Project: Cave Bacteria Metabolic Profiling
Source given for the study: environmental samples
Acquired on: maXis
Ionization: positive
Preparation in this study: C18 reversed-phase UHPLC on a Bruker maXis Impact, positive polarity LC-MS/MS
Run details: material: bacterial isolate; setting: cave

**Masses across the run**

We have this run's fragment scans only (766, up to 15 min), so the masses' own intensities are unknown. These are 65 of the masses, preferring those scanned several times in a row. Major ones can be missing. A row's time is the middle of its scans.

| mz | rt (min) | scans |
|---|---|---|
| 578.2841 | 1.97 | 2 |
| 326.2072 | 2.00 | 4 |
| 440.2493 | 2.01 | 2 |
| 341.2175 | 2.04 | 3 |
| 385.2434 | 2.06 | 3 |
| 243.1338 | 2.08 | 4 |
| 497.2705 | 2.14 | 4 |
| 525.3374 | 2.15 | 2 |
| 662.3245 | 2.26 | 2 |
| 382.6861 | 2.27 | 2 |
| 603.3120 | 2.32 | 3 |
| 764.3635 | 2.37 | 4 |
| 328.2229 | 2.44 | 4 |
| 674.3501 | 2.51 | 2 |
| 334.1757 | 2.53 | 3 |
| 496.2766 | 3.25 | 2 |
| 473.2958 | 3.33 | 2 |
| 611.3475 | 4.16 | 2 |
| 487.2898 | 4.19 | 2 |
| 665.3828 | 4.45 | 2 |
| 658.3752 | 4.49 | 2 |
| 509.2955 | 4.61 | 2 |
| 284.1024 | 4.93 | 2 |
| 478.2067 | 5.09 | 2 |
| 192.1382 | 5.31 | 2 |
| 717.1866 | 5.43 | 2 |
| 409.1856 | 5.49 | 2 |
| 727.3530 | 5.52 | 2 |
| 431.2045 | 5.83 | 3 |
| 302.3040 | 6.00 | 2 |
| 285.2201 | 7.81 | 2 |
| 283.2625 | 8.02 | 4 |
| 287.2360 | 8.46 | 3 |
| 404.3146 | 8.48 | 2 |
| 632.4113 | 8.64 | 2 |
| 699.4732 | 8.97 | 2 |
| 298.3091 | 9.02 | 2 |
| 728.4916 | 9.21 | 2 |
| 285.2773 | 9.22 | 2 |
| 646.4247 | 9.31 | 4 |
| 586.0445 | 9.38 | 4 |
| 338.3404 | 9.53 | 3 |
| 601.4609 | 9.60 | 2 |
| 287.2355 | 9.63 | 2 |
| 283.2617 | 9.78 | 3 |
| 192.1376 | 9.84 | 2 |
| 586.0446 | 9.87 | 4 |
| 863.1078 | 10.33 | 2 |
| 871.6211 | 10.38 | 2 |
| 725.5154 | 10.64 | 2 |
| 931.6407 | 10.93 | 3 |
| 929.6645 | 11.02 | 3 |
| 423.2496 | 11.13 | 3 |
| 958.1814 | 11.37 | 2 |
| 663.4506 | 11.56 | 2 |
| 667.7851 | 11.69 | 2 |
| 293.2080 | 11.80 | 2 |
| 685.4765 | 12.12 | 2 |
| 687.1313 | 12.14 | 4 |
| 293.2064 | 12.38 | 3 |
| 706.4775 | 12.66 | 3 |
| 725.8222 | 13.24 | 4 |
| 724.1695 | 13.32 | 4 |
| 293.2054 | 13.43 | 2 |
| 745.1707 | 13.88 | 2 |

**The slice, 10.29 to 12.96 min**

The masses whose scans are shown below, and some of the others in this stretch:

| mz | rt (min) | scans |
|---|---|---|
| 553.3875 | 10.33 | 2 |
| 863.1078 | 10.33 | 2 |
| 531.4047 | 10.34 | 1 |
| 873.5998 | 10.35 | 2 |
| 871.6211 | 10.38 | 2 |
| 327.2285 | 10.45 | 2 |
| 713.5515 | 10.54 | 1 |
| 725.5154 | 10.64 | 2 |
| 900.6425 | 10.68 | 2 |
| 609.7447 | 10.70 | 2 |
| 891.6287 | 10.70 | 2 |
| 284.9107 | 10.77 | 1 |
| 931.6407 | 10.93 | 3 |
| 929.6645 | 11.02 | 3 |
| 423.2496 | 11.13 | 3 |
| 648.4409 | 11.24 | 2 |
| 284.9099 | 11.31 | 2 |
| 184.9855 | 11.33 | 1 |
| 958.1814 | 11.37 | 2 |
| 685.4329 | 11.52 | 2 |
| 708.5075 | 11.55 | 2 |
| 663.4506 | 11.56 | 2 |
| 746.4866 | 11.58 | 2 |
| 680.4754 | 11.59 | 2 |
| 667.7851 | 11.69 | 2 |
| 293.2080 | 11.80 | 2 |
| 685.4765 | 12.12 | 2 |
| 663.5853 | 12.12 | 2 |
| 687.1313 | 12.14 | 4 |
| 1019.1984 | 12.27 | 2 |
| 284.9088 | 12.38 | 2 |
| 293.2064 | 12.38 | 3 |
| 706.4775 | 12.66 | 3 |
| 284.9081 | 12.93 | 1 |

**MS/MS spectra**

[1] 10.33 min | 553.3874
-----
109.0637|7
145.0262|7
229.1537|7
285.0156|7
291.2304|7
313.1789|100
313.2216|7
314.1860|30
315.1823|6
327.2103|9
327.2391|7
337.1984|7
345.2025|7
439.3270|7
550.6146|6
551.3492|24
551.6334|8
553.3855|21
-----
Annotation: Tentatively vitamin e succinate, Cc1c(C)c2c(c(C)c1OC(=O)CCC(=O)O)CCC(C)(CCCC(C)CCCC(C)CCCC(C)C)O2 or a related isomer (C33H54O5, [M+Na]+).

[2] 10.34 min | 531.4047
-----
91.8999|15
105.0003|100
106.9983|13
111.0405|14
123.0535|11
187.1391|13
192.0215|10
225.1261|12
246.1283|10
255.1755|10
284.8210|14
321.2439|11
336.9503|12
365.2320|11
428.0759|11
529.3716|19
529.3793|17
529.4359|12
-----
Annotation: Appears at about the same time as scan 1, and the two masses fit one molecule, C33H54O5, as [M+Na]+ there and [M+H]+ here. From this scan alone: Tentative composition C30H59O5S+.

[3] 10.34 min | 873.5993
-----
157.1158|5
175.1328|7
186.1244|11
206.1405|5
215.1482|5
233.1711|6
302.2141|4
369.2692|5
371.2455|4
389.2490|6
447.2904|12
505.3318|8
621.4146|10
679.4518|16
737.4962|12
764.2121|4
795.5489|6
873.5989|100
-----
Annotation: Precursor loses C6H6 to 795.5489.

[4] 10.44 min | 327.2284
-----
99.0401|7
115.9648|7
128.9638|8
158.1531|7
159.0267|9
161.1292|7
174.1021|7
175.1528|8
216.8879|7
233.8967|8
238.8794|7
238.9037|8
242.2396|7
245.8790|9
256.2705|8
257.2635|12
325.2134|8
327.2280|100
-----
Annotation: Tentative composition C20H32NaO2+. Another ion of the same compound would help confirm this.

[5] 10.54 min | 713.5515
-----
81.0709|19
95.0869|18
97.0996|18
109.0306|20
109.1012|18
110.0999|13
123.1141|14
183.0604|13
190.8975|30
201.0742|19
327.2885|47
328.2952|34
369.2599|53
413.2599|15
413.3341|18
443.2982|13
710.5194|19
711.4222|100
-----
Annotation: Tentative composition C41H77O9+. Another ion of the same compound would help confirm this. Much of the strong signal is not assigned to this ion.

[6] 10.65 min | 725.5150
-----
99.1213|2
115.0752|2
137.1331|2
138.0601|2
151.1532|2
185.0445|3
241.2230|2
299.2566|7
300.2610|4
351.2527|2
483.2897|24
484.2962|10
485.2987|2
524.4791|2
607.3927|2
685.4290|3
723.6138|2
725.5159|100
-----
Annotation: Small ions: 137.1331 C10H17+.

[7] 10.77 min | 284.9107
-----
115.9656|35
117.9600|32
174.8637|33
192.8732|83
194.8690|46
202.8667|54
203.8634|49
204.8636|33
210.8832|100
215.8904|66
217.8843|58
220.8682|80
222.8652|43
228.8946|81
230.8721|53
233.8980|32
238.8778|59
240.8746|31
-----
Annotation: Reads as inorganic or metal-containing ion. A better scan would help confirm this.

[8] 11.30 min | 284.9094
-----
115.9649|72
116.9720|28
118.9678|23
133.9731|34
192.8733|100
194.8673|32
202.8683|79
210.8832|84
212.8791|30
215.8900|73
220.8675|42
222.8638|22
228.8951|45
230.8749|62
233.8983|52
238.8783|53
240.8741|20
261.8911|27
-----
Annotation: Reads as inorganic or metal-containing ion. A better scan would help confirm this.

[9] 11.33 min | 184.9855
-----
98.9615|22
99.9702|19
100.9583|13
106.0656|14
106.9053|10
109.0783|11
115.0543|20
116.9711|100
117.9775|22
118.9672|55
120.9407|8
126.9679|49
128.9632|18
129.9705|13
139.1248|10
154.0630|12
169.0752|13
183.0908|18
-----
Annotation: Reads as inorganic or metal-containing ion.

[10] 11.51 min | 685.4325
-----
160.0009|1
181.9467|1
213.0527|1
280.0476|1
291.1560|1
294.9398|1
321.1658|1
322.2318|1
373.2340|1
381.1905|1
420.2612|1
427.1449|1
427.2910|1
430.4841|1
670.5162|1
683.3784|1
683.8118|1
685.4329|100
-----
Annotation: Tentative composition C42H63NaO4P+. Another ion of the same compound would help confirm this.

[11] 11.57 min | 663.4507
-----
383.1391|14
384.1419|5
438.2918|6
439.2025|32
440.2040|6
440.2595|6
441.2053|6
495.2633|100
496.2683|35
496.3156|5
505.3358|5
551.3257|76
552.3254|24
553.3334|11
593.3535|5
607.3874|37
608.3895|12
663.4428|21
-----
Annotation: Tentative: Tris(2,4-di-tert-butylphenyl)phosphate (C42H63O4P, [M+H]+), CC(C)(C)c1ccc(OP(=O)(Oc2ccc(C(C)(C)C)cc2C(C)(C)C)Oc2ccc(C(C)(C)C)cc2C(C)(C)C)c(C(C)(C)C)c1, or a close isomer.

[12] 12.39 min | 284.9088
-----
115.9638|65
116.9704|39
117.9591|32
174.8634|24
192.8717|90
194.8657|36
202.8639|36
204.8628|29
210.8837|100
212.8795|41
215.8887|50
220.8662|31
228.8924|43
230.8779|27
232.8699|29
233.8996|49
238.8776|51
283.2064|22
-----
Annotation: Reads as inorganic or metal-containing ion. A better scan would help confirm this.

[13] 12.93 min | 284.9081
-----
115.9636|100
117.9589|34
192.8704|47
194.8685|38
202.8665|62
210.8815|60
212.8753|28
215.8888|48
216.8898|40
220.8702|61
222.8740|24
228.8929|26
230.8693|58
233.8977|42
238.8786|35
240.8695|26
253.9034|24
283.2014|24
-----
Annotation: Reads as inorganic or metal-containing ion.

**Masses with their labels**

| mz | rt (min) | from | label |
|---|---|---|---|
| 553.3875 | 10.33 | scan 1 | tentatively vitamin e succinate or an isomer, C33H54O5 [M+Na]+ |
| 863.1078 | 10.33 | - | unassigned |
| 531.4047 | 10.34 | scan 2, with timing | tentatively C30H59O5S+, though it may just be [M+H]+ of the molecule that gives 553.3875 (tentatively vitamin e succinate or an isomer) |
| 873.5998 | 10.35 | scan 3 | unassigned |
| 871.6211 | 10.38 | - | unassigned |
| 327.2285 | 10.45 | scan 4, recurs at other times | tentatively C20H32NaO2+ (perhaps background, or a peak's tail) |
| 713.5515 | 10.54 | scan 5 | tentatively C41H77O9+ (the spectrum may be mixed) |
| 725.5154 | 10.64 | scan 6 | unassigned |
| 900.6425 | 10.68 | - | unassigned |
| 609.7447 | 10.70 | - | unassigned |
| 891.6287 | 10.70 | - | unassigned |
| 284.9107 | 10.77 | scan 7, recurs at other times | probably an inorganic or metal-containing ion (perhaps background, or a peak's tail) |
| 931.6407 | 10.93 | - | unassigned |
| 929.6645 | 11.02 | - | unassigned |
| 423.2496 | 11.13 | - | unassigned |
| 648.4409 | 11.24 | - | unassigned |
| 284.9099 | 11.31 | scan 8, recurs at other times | probably an inorganic or metal-containing ion (perhaps background, or a peak's tail) |
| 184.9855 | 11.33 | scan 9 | probably an inorganic or metal-containing ion |
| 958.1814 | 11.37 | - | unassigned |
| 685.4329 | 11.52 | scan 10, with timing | probably [M+Na]+ of the molecule that gives 663.4506 (tentatively Tris(2,4-di-tert-butylphenyl)phosphate or an isomer), usually a lab contaminant |
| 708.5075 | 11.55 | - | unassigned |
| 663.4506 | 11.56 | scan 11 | tentatively Tris(2,4-di-tert-butylphenyl)phosphate or an isomer, C42H63O4P [M+H]+, usually a lab contaminant |
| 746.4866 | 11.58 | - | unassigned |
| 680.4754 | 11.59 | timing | probably [M+NH4]+ of the molecule that gives 663.4506 (tentatively Tris(2,4-di-tert-butylphenyl)phosphate or an isomer), usually a lab contaminant |
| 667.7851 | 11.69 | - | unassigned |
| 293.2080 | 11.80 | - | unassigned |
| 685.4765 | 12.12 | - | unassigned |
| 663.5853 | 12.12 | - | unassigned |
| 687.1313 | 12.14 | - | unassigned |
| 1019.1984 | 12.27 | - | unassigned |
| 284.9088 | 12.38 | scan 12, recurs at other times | probably an inorganic or metal-containing ion (perhaps background, or a peak's tail) |
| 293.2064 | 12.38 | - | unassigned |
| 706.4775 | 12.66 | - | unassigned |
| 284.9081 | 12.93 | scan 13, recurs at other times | probably an inorganic or metal-containing ion (perhaps background, or a peak's tail) |

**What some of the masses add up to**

- At 11.56 min, 3 masses probably come from one molecule, tentatively Tris(2,4-di-tert-butylphenyl)phosphate or an isomer (C42H63O4P), usually a lab contaminant: 663.4506 [M+H]+, 685.4329 [M+Na]+ and 680.4754 [M+NH4]+.